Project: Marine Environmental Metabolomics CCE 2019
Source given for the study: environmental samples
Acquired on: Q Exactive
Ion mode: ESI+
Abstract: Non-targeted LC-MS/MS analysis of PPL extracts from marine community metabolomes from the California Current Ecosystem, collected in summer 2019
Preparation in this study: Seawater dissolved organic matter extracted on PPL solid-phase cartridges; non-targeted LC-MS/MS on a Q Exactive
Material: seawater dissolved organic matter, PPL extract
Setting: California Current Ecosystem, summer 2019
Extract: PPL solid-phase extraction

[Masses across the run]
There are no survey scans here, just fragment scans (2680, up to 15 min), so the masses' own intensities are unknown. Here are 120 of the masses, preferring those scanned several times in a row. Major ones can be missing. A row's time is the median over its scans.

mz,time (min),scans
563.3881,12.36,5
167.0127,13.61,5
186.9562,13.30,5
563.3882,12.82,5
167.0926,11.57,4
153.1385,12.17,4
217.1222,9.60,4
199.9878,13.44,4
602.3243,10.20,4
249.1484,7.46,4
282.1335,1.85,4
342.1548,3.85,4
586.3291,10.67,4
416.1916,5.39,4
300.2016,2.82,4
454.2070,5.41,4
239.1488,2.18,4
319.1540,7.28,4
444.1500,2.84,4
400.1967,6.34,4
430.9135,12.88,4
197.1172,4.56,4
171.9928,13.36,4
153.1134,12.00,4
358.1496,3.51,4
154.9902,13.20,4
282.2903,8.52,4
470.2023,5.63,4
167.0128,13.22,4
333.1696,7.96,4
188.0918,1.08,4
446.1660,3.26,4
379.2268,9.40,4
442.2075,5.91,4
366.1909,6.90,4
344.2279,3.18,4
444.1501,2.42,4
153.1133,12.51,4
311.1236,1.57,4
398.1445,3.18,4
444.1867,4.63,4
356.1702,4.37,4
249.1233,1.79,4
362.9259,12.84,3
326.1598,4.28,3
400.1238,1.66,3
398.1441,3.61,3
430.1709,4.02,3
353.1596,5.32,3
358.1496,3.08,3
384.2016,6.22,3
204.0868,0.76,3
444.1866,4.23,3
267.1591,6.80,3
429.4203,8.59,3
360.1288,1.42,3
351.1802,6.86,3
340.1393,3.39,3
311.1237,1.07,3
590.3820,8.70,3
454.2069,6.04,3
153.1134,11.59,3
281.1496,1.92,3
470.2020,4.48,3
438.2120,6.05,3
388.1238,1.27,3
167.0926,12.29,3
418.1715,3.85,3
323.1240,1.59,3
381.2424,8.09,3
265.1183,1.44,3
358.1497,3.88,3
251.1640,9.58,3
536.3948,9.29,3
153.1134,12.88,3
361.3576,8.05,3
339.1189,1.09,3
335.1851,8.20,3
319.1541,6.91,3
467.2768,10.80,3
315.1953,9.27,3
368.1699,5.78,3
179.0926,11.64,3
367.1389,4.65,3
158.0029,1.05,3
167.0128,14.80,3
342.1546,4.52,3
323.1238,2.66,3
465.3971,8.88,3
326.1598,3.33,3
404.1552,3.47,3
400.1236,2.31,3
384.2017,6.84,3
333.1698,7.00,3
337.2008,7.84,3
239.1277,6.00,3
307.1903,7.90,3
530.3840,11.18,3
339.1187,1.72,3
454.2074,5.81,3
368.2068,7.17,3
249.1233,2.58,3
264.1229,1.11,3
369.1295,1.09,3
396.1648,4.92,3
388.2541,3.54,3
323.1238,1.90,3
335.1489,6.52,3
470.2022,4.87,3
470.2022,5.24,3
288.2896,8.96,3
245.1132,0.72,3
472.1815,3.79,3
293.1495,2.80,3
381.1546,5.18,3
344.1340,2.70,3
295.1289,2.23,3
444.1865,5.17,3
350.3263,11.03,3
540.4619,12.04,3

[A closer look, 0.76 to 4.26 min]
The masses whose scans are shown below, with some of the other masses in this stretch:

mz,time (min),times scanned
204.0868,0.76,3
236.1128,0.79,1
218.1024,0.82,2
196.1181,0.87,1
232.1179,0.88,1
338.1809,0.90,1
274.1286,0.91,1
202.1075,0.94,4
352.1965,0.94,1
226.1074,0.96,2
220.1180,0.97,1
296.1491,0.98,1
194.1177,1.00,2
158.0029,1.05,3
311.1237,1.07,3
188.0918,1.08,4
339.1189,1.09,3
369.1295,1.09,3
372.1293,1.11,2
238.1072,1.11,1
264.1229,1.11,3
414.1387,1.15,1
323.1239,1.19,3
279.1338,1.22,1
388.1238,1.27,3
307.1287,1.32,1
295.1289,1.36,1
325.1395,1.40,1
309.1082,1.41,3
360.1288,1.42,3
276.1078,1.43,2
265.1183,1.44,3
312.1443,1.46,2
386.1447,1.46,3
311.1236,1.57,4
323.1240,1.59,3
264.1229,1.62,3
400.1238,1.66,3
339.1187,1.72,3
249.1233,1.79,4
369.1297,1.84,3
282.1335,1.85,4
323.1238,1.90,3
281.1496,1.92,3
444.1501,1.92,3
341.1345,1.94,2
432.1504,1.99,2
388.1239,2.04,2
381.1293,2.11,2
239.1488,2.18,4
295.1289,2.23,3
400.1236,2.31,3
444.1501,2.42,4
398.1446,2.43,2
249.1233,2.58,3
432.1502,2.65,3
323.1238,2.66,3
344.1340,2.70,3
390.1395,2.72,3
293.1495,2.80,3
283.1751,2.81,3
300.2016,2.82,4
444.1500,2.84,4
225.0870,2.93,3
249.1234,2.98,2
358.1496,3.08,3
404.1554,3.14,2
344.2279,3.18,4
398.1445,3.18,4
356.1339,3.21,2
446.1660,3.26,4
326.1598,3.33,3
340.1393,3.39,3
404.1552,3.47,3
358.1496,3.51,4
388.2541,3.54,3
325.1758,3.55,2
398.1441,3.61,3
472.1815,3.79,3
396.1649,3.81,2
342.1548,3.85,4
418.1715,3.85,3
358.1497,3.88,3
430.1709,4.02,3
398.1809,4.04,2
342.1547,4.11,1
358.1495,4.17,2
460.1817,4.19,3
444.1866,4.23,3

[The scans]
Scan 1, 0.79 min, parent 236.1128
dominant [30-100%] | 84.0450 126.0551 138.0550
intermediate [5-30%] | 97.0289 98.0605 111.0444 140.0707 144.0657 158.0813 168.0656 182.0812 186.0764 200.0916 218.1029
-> Likely Methyl 2-acetamido-2-deoxy-glucopyranoside, COC1OC(CO)C(O)C(O)C1NC(C)=O or a close isomer (C9H17NO6, [M+H]+).
Assigned peaks: m/z 84.0450 C4H6NO+ loss of C5H12O5; m/z 97.0289 C5H5O2+; m/z 98.0605 C5H8NO+ loss of C4H10O5; m/z 111.0444 C6H7O2+; m/z 126.0551 C6H8NO2+; m/z 138.0550 C7H8NO2+; m/z 140.0707 C7H10NO2+; m/z 144.0657 C6H10NO3+ loss of C3H8O3; m/z 158.0813 C7H12NO3+ loss of C2H6O3; m/z 168.0656 C8H10NO3+; m/z 182.0812 C9H12NO3+ loss of 3 H2O; m/z 186.0764 C8H12NO4+; m/z 200.0916 C9H14NO4+ loss of 2 H2O; m/z 218.1029 C9H16NO5+ loss of H2O

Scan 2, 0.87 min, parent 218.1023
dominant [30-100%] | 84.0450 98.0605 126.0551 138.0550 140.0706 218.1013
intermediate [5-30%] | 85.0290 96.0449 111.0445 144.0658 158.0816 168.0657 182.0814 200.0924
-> Comes out with scan 1, and together they fit one molecule, C9H17NO6, as [M+H]+ there and [M+H-H2O]+ here. The ion is then C9H16NO5+.
Assigned peaks: m/z 84.0450 C4H6NO+ loss of C5H10O4; m/z 85.0290 C4H5O2+ loss of C5H11NO3; m/z 96.0449 C5H6NO+ loss of C4H10O4; m/z 98.0605 C5H8NO+ loss of C4H8O4; m/z 111.0445 C6H7O2+ loss of C3H9NO3; m/z 126.0551 C6H8NO2+ loss of C3H8O3; m/z 138.0550 C7H8NO2+; m/z 140.0706 C7H10NO2+ loss of C2H6O3; m/z 144.0658 C6H10NO3+ loss of C3H6O2; m/z 158.0816 C7H12NO3+ loss of C2H4O2; m/z 168.0657 C8H10NO3+; m/z 182.0814 C9H12NO3+ loss of 2 H2O; m/z 200.0924 C9H14NO4+ loss of H2O; m/z 218.1013 C9H16NO5+ precursor

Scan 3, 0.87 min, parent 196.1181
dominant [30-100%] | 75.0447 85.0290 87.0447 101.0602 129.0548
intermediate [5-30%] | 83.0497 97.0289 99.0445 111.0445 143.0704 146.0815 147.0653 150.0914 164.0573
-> Likely formula C7H14O5 ([M+NH4]+, ion C7H18NO5+). Likely class: Organooxygen compounds.
Possible structures for C7H14O5 [M+NH4]+ (probability): 0.04 2-(dimethoxymethyl)oxolane-3,4-diol, COC(OC)C1OCC(O)C1O; 0.03 5-(hydroxymethyl)-2,4-dimethoxyoxolan-3-ol, COC1OC(CO)C(OC)C1O; 0.03 2-(hydroxymethyl)-4,5-dimethoxyoxolan-3-ol, COC1OC(CO)C(O)C1OC; 0.90 something else
Assigned peaks: m/z 75.0447 C3H7O2+ loss of C4H11NO3; m/z 83.0497 C5H7O+; m/z 85.0290 C4H5O2+; m/z 87.0447 C4H7O2+; m/z 97.0289 C5H5O2+; m/z 99.0445 C5H7O2+; m/z 101.0602 C5H9O2+; m/z 111.0445 C6H7O2+; m/z 129.0548 C6H9O3+; m/z 143.0704 C7H11O3+ loss of 2 H2O + NH3; m/z 147.0653 C6H11O4+

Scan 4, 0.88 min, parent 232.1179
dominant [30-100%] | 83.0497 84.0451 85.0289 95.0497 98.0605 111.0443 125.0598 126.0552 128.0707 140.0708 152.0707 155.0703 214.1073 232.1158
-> Ion formula C10H18NO5+; adduct and structure open.
Assigned peaks: m/z 83.0497 C5H7O+ loss of C5H11NO4; m/z 84.0451 C4H6NO+ loss of C6H12O4; m/z 85.0289 C4H5O2+ loss of C6H13NO3; m/z 95.0497 C6H7O+ loss of C4H11NO4; m/z 98.0605 C5H8NO+ loss of C5H10O4; m/z 111.0443 C6H7O2+ loss of C4H11NO3; m/z 125.0598 C7H9O2+ loss of C3H9NO3; m/z 126.0552 C6H8NO2+ loss of C4H10O3; m/z 128.0707 C6H10NO2+ loss of C4H8O3; m/z 140.0708 C7H10NO2+ loss of C3H8O3; m/z 152.0707 C8H10NO2+; m/z 155.0703 C8H11O3+ loss of C2H7NO2; m/z 214.1073 C10H16NO4+ loss of H2O; m/z 232.1158 C10H18NO5+ precursor

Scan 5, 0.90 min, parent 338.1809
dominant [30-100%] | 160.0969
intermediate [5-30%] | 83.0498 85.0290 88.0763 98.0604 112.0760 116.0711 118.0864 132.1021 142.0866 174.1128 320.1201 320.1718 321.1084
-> Ion formula C14H28NO8+; adduct and structure open.
Assigned peaks: m/z 83.0498 C5H7O+; m/z 85.0290 C4H5O2+; m/z 88.0763 C4H10NO+; m/z 98.0604 C5H8NO+; m/z 112.0760 C6H10NO+; m/z 116.0711 C5H10NO2+; m/z 118.0864 C5H12NO2+; m/z 132.1021 C6H14NO2+; m/z 142.0866 C7H12NO2+ loss of C7H16O6; m/z 160.0969 C7H14NO3+ loss of C7H14O5; m/z 174.1128 C8H16NO3+ loss of C6H12O5; m/z 320.1718 C14H26NO7+ loss of H2O

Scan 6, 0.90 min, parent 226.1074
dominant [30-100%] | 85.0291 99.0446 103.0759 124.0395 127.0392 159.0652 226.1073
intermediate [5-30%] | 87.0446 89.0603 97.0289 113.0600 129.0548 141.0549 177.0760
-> Best formula C11H15NO4 as [M+H]+; not identified further.
Assigned peaks: m/z 85.0291 C4H5O2+ loss of C7H11NO2; m/z 87.0446 C4H7O2+ loss of C7H9NO2; m/z 89.0603 C4H9O2+ loss of C7H7NO2; m/z 97.0289 C5H5O2+ loss of C6H11NO2; m/z 99.0446 C5H7O2+ loss of C6H9NO2; m/z 103.0759 C5H11O2+ loss of C6H5NO2; m/z 113.0600 C6H9O2+ loss of C5H7NO2; m/z 124.0395 C6H6NO2+ loss of C5H10O2; m/z 127.0392 C6H7O3+ loss of C5H9NO; m/z 129.0548 C6H9O3+ loss of C5H7NO; m/z 141.0549 C7H9O3+ loss of C4H7NO; m/z 159.0652 C7H11O4+ loss of C4H5N; m/z 226.1073 C11H16NO4+ precursor

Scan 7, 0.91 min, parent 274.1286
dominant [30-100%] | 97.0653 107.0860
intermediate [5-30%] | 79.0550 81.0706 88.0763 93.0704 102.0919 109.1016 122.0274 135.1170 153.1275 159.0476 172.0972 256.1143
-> Tentative composition C12H20NO6+.
Assigned peaks: m/z 79.0550 C6H7+ loss of C6H13NO6; m/z 81.0706 C6H9+ loss of C6H11NO6; m/z 88.0763 C4H10NO+ loss of C8H10O5; m/z 93.0704 C7H9+ loss of C5H11NO6; m/z 97.0653 C6H9O+ loss of C6H11NO5; m/z 102.0919 C5H12NO+ loss of C7H8O5; m/z 107.0860 C8H11+ loss of C4H9NO6; m/z 109.1016 C8H13+ loss of C4H7NO6; m/z 135.1170 C10H15+ loss of C2H5NO6; m/z 153.1275 C10H17O+ loss of C2H3NO5; m/z 172.0972 C8H14NO3+ loss of C4H6O3

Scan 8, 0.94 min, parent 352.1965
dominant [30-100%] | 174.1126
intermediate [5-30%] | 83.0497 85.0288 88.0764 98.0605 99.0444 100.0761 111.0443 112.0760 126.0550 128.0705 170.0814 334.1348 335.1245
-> Likely formula C15H29NO8 ([M+H]+, ion C15H30NO8+). Likely class: Organooxygen compounds.
Assigned peaks: m/z 83.0497 C5H7O+; m/z 85.0288 C4H5O2+; m/z 88.0764 C4H10NO+; m/z 98.0605 C5H8NO+; m/z 99.0444 C5H7O2+; m/z 100.0761 C5H10NO+; m/z 111.0443 C6H7O2+; m/z 112.0760 C6H10NO+; m/z 126.0550 C6H8NO2+; m/z 128.0705 C6H10NO2+; m/z 170.0814 C8H12NO3+; m/z 174.1126 C8H16NO3+ loss of C7H14O5

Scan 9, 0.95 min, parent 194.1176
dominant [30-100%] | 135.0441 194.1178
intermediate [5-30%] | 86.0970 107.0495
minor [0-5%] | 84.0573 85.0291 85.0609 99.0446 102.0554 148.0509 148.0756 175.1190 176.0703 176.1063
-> Ion formula C11H16NO2+; adduct and structure open.
Assigned peaks: m/z 86.0970 C5H12N+ loss of C6H4O2; m/z 107.0495 C7H7O+ loss of C4H9NO; m/z 135.0441 C8H7O2+ loss of C3H9N; m/z 194.1178 C11H16NO2+ precursor

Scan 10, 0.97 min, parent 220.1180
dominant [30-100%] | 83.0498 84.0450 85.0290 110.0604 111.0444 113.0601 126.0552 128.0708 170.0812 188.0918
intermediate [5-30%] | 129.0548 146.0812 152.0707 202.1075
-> Likely formula C9H17NO5 ([M+H]+, ion C9H18NO5+).
Assigned peaks: m/z 83.0498 C5H7O+ loss of C4H11NO4; m/z 84.0450 C4H6NO+ loss of C5H12O4; m/z 85.0290 C4H5O2+ loss of C5H13NO3; m/z 110.0604 C6H8NO+; m/z 111.0444 C6H7O2+; m/z 113.0601 C6H9O2+ loss of C3H9NO3; m/z 126.0552 C6H8NO2+; m/z 128.0708 C6H10NO2+ loss of C3H8O3; m/z 129.0548 C6H9O3+ loss of C3H9NO2; m/z 146.0812 C6H12NO3+ loss of C3H6O2; m/z 152.0707 C8H10NO2+; m/z 170.0812 C8H12NO3+; m/z 188.0918 C8H14NO4+ loss of CH4O; m/z 202.1075 C9H16NO4+ loss of H2O

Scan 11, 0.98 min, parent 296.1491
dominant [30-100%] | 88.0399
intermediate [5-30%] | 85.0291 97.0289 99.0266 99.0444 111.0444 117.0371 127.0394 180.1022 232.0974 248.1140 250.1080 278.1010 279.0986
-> Ion formula C15H22NO5+; adduct and structure open.
Assigned peaks: m/z 85.0291 C4H5O2+; m/z 88.0399 C3H6NO2+; m/z 97.0289 C5H5O2+ loss of C10H17NO3; m/z 99.0444 C5H7O2+ loss of C10H15NO3; m/z 111.0444 C6H7O2+ loss of C9H15NO3; m/z 127.0394 C6H7O3+ loss of C9H15NO2; m/z 180.1022 C10H14NO2+ loss of C5H8O3; m/z 232.0974 C13H14NO3+; m/z 250.1080 C13H16NO4+ loss of C2H6O

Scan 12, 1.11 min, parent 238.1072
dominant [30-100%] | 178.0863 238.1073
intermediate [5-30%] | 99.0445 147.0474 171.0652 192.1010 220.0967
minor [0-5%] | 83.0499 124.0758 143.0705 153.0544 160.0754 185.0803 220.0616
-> Likely formula C12H15NO4 ([M+H]+, ion C12H16NO4+).
Assigned peaks: m/z 83.0499 C5H7O+ loss of C7H9NO3; m/z 99.0445 C5H7O2+ loss of C7H9NO2; m/z 124.0758 C7H10NO+ loss of C5H6O3; m/z 153.0544 C8H9O3+ loss of C4H7NO; m/z 171.0652 C8H11O4+ loss of C4H5N; m/z 178.0863 C10H12NO2+ loss of C2H4O2; m/z 220.0967 C12H14NO3+ loss of H2O; m/z 238.1073 C12H16NO4+ precursor

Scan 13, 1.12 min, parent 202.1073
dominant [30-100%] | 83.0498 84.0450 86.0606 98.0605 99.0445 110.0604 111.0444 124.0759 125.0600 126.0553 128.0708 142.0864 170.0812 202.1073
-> Ion formula C9H16NO4+; adduct and structure open.
Assigned peaks: m/z 83.0498 C5H7O+ loss of C4H9NO3; m/z 84.0450 C4H6NO+ loss of C5H10O3; m/z 86.0606 C4H8NO+ loss of C5H8O3; m/z 98.0605 C5H8NO+ loss of C4H8O3; m/z 99.0445 C5H7O2+ loss of C4H9NO2; m/z 110.0604 C6H8NO+ loss of C3H8O3; m/z 111.0444 C6H7O2+ loss of C3H9NO2; m/z 124.0759 C7H10NO+ loss of C2H6O3; m/z 125.0600 C7H9O2+ loss of C2H7NO2; m/z 126.0553 C6H8NO2+ loss of C3H8O2; m/z 128.0708 C6H10NO2+ loss of C3H6O2; m/z 142.0864 C7H12NO2+ loss of C2H4O2; m/z 170.0812 C8H12NO3+ loss of CH4O; m/z 202.1073 C9H16NO4+ precursor

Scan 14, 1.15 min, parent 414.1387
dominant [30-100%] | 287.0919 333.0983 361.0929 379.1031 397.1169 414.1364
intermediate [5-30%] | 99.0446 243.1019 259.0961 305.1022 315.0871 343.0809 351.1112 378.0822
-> Likely formula C18H20O10 ([M+NH4]+, ion C18H24NO10+).
Assigned peaks: m/z 99.0446 C5H7O2+; m/z 243.1019 C15H15O3+ loss of C3H9NO7; m/z 287.0919 C16H15O5+; m/z 305.1022 C16H17O6+ loss of C2H7NO4; m/z 315.0871 C17H15O6+; m/z 333.0983 C17H17O7+; m/z 361.0929 C18H17O8+ loss of 2 H2O + NH3; m/z 379.1031 C18H19O9+ loss of H2O + NH3; m/z 414.1364 C18H24NO10+ precursor

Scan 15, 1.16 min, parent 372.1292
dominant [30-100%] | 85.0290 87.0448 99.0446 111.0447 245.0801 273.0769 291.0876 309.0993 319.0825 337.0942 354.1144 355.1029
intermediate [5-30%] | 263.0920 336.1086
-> Ion formula C16H22NO9+; adduct and structure open.
Assigned peaks: m/z 85.0290 C4H5O2+; m/z 87.0448 C4H7O2+; m/z 99.0446 C5H7O2+; m/z 111.0447 C6H7O2+; m/z 263.0920 C14H15O5+ loss of C2H7NO4; m/z 273.0769 C15H13O5+; m/z 291.0876 C15H15O6+; m/z 319.0825 C16H15O7+ loss of 2 H2O + NH3; m/z 336.1086 C16H18NO7+ loss of 2 H2O; m/z 355.1029 C16H19O9+ loss of NH3

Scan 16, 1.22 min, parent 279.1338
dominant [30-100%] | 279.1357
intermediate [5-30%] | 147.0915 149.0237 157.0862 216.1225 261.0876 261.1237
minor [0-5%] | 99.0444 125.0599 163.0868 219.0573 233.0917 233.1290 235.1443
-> Ion formula C14H19N2O4+; adduct and structure open.
Assigned peaks: m/z 99.0444 C5H7O2+ loss of C9H12N2O2; m/z 125.0599 C7H9O2+ loss of C7H10N2O2; m/z 147.0915 C9H11N2+ loss of C5H8O4; m/z 149.0237 C8H5O3+ loss of C6H14N2O; m/z 157.0862 C8H13O3+ loss of C6H6N2O; m/z 163.0868 C9H11N2O+ loss of C5H8O3; m/z 233.1290 C13H17N2O2+ loss of CH2O2; m/z 235.1443 C13H19N2O2+ loss of CO2; m/z 261.1237 C14H17N2O3+ loss of H2O; m/z 279.1357 C14H19N2O4+ precursor

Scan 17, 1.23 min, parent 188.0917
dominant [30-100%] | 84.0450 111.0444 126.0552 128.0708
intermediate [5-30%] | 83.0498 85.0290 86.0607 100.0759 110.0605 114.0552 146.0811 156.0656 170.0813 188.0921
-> Ion formula C8H14NO4+; adduct and structure open.
Assigned peaks: m/z 83.0498 C5H7O+ loss of C3H7NO3; m/z 84.0450 C4H6NO+ loss of C4H8O3; m/z 85.0290 C4H5O2+ loss of C4H9NO2; m/z 86.0607 C4H8NO+ loss of C4H6O3; m/z 100.0759 C5H10NO+ loss of C3H4O3; m/z 110.0605 C6H8NO+ loss of C2H6O3; m/z 111.0444 C6H7O2+ loss of C2H7NO2; m/z 114.0552 C5H8NO2+ loss of C3H6O2; m/z 126.0552 C6H8NO2+ loss of C2H6O2; m/z 128.0708 C6H10NO2+ loss of C2H4O2; m/z 146.0811 C6H12NO3+ loss of C2H2O; m/z 156.0656 C7H10NO3+ loss of CH4O; m/z 170.0813 C8H12NO3+ loss of H2O; m/z 188.0921 C8H14NO4+ precursor

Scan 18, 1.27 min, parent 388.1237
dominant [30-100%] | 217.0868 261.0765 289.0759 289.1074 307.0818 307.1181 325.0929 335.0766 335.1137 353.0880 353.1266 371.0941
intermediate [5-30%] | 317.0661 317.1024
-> Likely formula C16H18O10 ([M+NH4]+, ion C16H22NO10+).
Assigned peaks: m/z 217.0868 C13H13O3+ loss of C3H9NO7; m/z 261.0765 C14H13O5+; m/z 307.0818 C15H15O7+; m/z 317.0661 C16H13O7+; m/z 325.0929 C15H17O8+ loss of CH5NO2; m/z 335.0766 C16H15O8+ loss of 2 H2O + NH3; m/z 353.0880 C16H17O9+ loss of H2O + NH3

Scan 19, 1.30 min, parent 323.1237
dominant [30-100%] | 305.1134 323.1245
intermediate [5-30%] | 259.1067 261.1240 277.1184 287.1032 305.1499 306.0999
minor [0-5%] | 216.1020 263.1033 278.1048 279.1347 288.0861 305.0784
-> Ion formula C15H19N2O6+; adduct and structure open.
Assigned peaks: m/z 216.1020 C13H14NO2+ loss of C2H5NO4; m/z 259.1067 C11H17NO6+•; m/z 261.1240 C14H17N2O3+ loss of CH2O3; m/z 263.1033 C13H15N2O4+ loss of C2H4O2; m/z 277.1184 C14H17N2O4+ loss of CH2O2; m/z 279.1347 C14H19N2O4+ loss of CO2; m/z 287.1032 C15H15N2O4+ loss of 2 H2O; m/z 305.1134 C15H17N2O5+ loss of H2O; m/z 323.1245 C15H19N2O6+ precursor

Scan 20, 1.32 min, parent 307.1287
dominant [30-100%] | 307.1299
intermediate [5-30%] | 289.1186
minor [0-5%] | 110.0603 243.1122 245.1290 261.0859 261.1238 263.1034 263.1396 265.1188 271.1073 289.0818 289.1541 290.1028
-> Ion formula C15H19N2O5+; adduct and structure open.
Assigned peaks: m/z 110.0603 C6H8NO+ loss of C9H11NO4; m/z 245.1290 C14H17N2O2+ loss of CH2O3; m/z 261.1238 C14H17N2O3+ loss of CH2O2; m/z 263.1034 C13H15N2O4+ loss of C2H4O; m/z 263.1396 C14H19N2O3+ loss of CO2; m/z 265.1188 C13H17N2O4+ loss of C2H2O; m/z 289.1186 C15H17N2O4+ loss of H2O; m/z 290.1028 C15H16NO5+ loss of NH3; m/z 307.1299 C15H19N2O5+ precursor

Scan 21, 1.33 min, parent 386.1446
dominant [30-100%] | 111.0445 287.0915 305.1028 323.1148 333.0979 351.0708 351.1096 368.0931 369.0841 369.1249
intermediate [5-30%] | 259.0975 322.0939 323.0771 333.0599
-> Ion formula C17H24NO9+; adduct and structure open.
Assigned peaks: m/z 111.0445 C6H7O2+; m/z 259.0975 C15H15O4+; m/z 287.0915 C16H15O5+; m/z 305.1028 C16H17O6+; m/z 322.0939 C15H16NO7+; m/z 323.0771 C15H15O8+; m/z 333.0979 C17H17O7+ loss of 2 H2O + NH3; m/z 351.1096 C17H19O8+ loss of H2O + NH3

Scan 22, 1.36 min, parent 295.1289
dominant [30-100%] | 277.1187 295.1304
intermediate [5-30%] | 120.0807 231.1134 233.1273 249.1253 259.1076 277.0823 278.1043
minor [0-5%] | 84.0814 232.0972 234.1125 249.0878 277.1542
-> Ion formula C14H19N2O5+; adduct and structure open.
Assigned peaks: m/z 84.0814 C5H10N+; m/z 120.0807 C8H10N+ loss of C6H9NO5; m/z 231.1134 C13H15N2O2+ loss of CH2O2 + H2O; m/z 232.0972 C13H14NO3+ loss of CH5NO2; m/z 234.1125 C13H16NO3+ loss of CH3NO2; m/z 249.0878 C12H13N2O4+ loss of C2H6O; m/z 259.1076 C14H15N2O3+ loss of 2 H2O; m/z 277.1187 C14H17N2O4+ loss of H2O; m/z 295.1304 C14H19N2O5+ precursor

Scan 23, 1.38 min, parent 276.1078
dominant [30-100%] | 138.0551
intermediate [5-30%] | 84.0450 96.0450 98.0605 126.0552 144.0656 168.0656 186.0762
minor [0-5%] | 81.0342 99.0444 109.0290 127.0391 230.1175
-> Ion formula C11H18NO7+; adduct and structure open. Likely class: Organooxygen compounds.
Assigned peaks: m/z 84.0450 C4H6NO+ loss of C7H12O6; m/z 96.0450 C5H6NO+ loss of C6H12O6; m/z 98.0605 C5H8NO+ loss of C6H10O6; m/z 99.0444 C5H7O2+ loss of C6H11NO5; m/z 126.0552 C6H8NO2+ loss of C5H10O5; m/z 138.0551 C7H8NO2+ loss of C4H10O5; m/z 144.0656 C6H10NO3+ loss of C5H8O4; m/z 168.0656 C8H10NO3+ loss of C3H8O4; m/z 186.0762 C8H12NO4+ loss of C3H6O3

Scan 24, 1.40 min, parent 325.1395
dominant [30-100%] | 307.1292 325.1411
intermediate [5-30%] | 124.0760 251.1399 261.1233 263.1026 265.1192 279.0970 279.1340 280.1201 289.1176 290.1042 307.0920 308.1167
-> Ion formula C15H21N2O6+; adduct and structure open.
Assigned peaks: m/z 124.0760 C7H10NO+; m/z 251.1399 C13H19N2O3+ loss of C2H2O3; m/z 261.1233 C14H17N2O3+ loss of CH2O2 + H2O; m/z 263.1026 C13H15N2O4+ loss of C2H6O2; m/z 265.1192 C13H17N2O4+ loss of C2H4O2; m/z 279.1340 C14H19N2O4+ loss of CH2O2; m/z 307.1292 C15H19N2O5+ loss of H2O; m/z 325.1411 C15H21N2O6+ precursor

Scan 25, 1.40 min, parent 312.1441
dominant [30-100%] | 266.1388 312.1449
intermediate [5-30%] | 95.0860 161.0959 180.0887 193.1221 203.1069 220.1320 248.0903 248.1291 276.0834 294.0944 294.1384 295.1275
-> Likely formula C15H21NO6 ([M+H]+, ion C15H22NO6+).
Possible structures for C15H21NO6 [M+H]+ (probability): 0.11 Domoic acid, CC(=CC=CC(C)C(=O)O)C1CNC(C(=O)O)C1CC(=O)O; 0.89 something else
Assigned peaks: m/z 95.0860 C7H11+; m/z 161.0959 C11H13O+ loss of C4H9NO5; m/z 193.1221 C12H17O2+ loss of C3H5NO4; m/z 203.1069 C13H15O2+ loss of C2H7NO4; m/z 248.1291 C14H18NO3+ loss of CH2O2 + H2O; m/z 266.1388 C14H20NO4+ loss of CH2O2; m/z 312.1449 C15H22NO6+ precursor

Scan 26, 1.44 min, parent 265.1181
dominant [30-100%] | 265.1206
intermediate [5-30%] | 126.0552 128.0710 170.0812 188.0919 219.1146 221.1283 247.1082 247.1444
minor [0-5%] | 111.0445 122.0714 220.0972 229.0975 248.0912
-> Ion formula C13H17N2O4+; adduct and structure open. Possibly formed in the source.
Assigned peaks: m/z 111.0445 C6H7O2+ loss of C7H10N2O2; m/z 126.0552 C6H8NO2+ loss of C7H9NO2; m/z 128.0710 C6H10NO2+ loss of C7H7NO2; m/z 170.0812 C8H12NO3+ loss of C5H5NO; m/z 188.0919 C8H14NO4+ loss of C5H3N; m/z 220.0972 C12H14NO3+ loss of CH3NO; m/z 221.1283 C12H17N2O2+ loss of CO2; m/z 229.0975 C13H13N2O2+ loss of 2 H2O; m/z 247.1082 C13H15N2O3+ loss of H2O; m/z 265.1206 C13H17N2O4+ precursor

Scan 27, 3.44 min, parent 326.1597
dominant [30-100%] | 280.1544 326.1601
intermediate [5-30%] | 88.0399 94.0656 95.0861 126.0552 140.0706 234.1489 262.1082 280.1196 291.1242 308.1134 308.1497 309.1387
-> Likely formula C16H23NO6 ([M+H]+, ion C16H24NO6+).
Assigned peaks: m/z 88.0399 C3H6NO2+; m/z 94.0656 C6H8N+; m/z 95.0861 C7H11+; m/z 126.0552 C6H8NO2+; m/z 140.0706 C7H10NO2+ loss of C9H14O4; m/z 234.1489 C14H20NO2+ loss of C2H4O4; m/z 262.1082 C14H16NO4+; m/z 280.1196 C14H18NO5+ loss of C2H6O; m/z 280.1544 C15H22NO4+ loss of CH2O2; m/z 291.1242 C16H19O5+ loss of H2O + NH3; m/z 308.1497 C16H22NO5+ loss of H2O; m/z 326.1601 C16H24NO6+ precursor

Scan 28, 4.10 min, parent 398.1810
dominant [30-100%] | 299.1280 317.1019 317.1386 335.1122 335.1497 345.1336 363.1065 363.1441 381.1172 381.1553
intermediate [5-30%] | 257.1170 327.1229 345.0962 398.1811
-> Likely formula C19H24O8 ([M+NH4]+, ion C19H28NO8+).
Assigned peaks: m/z 257.1170 C16H17O3+; m/z 299.1280 C18H19O4+; m/z 317.1019 C17H17O6+; m/z 317.1386 C18H21O5+; m/z 327.1229 C19H19O5+; m/z 335.1497 C18H23O6+ loss of CH5NO2; m/z 345.1336 C19H21O6+ loss of 2 H2O + NH3; m/z 363.1441 C19H23O7+ loss of H2O + NH3; m/z 381.1553 C19H25O8+ loss of NH3; m/z 398.1811 C19H28NO8+ precursor

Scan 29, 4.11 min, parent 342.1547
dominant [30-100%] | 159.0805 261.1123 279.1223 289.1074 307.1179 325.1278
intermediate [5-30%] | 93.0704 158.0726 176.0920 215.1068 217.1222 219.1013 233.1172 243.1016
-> Ion formula C16H24NO7+; adduct and structure open.
Assigned peaks: m/z 93.0704 C7H9+; m/z 158.0726 C11H10O+•; m/z 159.0805 C11H11O+ loss of C5H13NO6; m/z 176.0920 C7H14NO4+ loss of C9H10O3; m/z 215.1068 C14H15O2+; m/z 217.1222 C14H17O2+ loss of C2H7NO5; m/z 219.1013 C13H15O3+ loss of C3H9NO4; m/z 233.1172 C14H17O3+ loss of C2H7NO4; m/z 243.1016 C15H15O3+; m/z 261.1123 C15H17O4+; m/z 289.1074 C16H17O5+ loss of 2 H2O + NH3; m/z 307.1179 C16H19O6+ loss of H2O + NH3

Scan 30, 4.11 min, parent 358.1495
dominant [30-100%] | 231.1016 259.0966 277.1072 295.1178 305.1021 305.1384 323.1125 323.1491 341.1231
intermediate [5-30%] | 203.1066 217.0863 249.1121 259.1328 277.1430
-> Likely formula C16H20O8 ([M+NH4]+, ion C16H24NO8+).
Assigned peaks: m/z 203.1066 C13H15O2+ loss of C3H9NO6; m/z 217.0863 C13H13O3+; m/z 231.1016 C14H15O3+; m/z 249.1121 C14H17O4+ loss of C2H7NO4; m/z 259.0966 C15H15O4+; m/z 277.1072 C15H17O5+; m/z 295.1178 C15H19O6+ loss of CH5NO2; m/z 305.1021 C16H17O6+ loss of 2 H2O + NH3; m/z 323.1125 C16H19O7+ loss of H2O + NH3; m/z 341.1231 C16H21O8+ loss of NH3

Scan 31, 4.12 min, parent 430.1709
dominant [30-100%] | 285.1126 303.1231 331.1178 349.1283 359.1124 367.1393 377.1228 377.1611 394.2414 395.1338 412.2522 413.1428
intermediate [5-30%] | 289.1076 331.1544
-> Likely formula C19H24O10 ([M+NH4]+, ion C19H28NO10+).
Assigned peaks: m/z 285.1126 C17H17O4+; m/z 289.1076 C16H17O5+; m/z 303.1231 C17H19O5+; m/z 331.1178 C18H19O6+; m/z 349.1283 C18H21O7+; m/z 367.1393 C18H23O8+ loss of CH5NO2; m/z 395.1338 C19H23O9+ loss of H2O + NH3

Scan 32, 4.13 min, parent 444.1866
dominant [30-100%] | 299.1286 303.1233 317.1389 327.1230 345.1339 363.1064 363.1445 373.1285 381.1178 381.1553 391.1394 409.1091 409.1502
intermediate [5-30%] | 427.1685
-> Likely formula C20H26O10 ([M+NH4]+, ion C20H30NO10+).
Assigned peaks: m/z 299.1286 C18H19O4+; m/z 303.1233 C17H19O5+; m/z 317.1389 C18H21O5+; m/z 327.1230 C19H19O5+; m/z 345.1339 C19H21O6+; m/z 363.1445 C19H23O7+; m/z 373.1285 C20H21O7+; m/z 381.1553 C19H25O8+ loss of CH5NO2; m/z 391.1394 C20H23O8+ loss of 2 H2O + NH3; m/z 409.1502 C20H25O9+ loss of H2O + NH3

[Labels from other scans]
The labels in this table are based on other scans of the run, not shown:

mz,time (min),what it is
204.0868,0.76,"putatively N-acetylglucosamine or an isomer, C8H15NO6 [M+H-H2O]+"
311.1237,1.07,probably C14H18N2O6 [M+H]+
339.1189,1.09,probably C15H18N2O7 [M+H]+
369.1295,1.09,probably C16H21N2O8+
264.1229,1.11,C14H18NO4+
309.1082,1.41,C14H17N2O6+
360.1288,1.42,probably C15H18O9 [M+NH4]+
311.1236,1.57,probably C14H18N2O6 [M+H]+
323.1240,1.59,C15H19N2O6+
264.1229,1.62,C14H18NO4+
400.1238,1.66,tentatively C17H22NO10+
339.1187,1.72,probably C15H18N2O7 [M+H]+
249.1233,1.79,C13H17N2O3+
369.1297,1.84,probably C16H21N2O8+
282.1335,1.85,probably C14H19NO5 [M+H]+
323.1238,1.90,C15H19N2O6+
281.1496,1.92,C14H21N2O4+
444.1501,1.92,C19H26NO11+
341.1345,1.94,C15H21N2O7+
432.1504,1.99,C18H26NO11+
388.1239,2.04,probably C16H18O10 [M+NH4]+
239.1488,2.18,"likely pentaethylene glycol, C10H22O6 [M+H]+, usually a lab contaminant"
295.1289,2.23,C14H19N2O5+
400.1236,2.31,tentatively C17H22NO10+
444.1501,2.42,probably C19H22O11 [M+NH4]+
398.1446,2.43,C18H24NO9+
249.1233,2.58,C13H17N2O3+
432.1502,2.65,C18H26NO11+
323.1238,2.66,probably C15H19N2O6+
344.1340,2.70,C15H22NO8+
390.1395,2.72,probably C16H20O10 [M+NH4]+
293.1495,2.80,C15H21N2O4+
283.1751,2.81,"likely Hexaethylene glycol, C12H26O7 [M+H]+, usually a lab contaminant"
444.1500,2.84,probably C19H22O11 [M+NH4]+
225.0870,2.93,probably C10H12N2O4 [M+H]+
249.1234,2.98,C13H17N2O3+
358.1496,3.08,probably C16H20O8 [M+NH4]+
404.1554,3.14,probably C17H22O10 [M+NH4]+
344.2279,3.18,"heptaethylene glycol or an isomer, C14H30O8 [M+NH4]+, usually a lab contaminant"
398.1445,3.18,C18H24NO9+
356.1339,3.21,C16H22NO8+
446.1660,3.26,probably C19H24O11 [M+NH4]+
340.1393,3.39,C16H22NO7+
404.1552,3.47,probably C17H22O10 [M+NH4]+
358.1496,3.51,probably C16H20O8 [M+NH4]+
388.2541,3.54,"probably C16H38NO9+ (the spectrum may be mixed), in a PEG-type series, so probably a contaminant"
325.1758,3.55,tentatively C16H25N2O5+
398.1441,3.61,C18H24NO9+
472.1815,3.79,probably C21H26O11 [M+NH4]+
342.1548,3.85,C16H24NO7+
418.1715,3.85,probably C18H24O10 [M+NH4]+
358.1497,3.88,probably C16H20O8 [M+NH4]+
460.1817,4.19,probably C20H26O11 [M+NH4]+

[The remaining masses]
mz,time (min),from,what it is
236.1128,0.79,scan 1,"likely Methyl 2-acetamido-2-deoxy-glucopyranoside or an isomer, C9H17NO6 [M+H]+"
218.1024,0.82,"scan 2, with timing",probably [M+H-H2O]+ of the molecule that gives 236.1128 (likely Methyl 2-acetamido-2-deoxy-glucopyranoside or an isomer)
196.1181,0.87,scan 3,probably C7H14O5 [M+NH4]+
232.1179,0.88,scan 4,C10H18NO5+
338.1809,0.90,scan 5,C14H28NO8+
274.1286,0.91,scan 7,tentatively C12H20NO6+
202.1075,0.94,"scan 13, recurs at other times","C9H16NO4+ (perhaps background, or a peak's tail)"
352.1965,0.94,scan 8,probably C15H29NO8 [M+H]+
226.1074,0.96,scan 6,probably C11H15NO4 [M+H]+
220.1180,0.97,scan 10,probably C9H17NO5 [M+H]+
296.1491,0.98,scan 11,C15H22NO5+
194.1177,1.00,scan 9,C11H16NO2+
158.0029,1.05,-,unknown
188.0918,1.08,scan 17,C8H14NO4+
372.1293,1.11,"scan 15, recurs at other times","C16H22NO9+ (perhaps background, or a peak's tail)"
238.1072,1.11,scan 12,probably C12H15NO4 [M+H]+
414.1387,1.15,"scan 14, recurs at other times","probably C18H20O10 [M+NH4]+ (perhaps background, or a peak's tail)"
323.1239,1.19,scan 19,C15H19N2O6+
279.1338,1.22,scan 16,C14H19N2O4+
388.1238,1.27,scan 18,probably C16H18O10 [M+NH4]+
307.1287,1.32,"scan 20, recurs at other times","C15H19N2O5+ (perhaps background, or a peak's tail)"
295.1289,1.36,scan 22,C14H19N2O5+
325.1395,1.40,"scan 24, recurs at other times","C15H21N2O6+ (perhaps background, or a peak's tail)"
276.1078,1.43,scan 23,C11H18NO7+
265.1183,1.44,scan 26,C13H17N2O4+
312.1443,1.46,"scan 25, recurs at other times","probably C15H21NO6 [M+H]+ (perhaps background, or a peak's tail)"
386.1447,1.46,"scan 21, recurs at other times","C17H24NO9+ (perhaps background, or a peak's tail)"
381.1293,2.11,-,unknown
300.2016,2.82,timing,"probably [M+NH4]+ of the molecule that gives 283.1751 (likely Hexaethylene glycol), usually a lab contaminant"
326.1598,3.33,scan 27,probably C16H23NO6 [M+H]+
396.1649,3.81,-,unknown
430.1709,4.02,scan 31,probably C19H24O10 [M+NH4]+
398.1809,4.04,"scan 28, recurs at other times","probably C19H24O8 [M+NH4]+ (perhaps background, or a peak's tail)"
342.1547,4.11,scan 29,C16H24NO7+
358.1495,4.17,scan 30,probably C16H20O8 [M+NH4]+
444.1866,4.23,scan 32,probably C20H26O10 [M+NH4]+

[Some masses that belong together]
- At 0.79 min, 2 masses probably come from one molecule, likely Methyl 2-acetamido-2-deoxy-glucopyranoside or an isomer (C9H17NO6): 236.1128 [M+H]+ and 218.1024 [M+H-H2O]+.
- At 2.81 min, 2 masses probably come from one molecule, likely Hexaethylene glycol (C12H26O7), usually a lab contaminant: 283.1751 [M+H]+ and 300.2016 [M+NH4]+.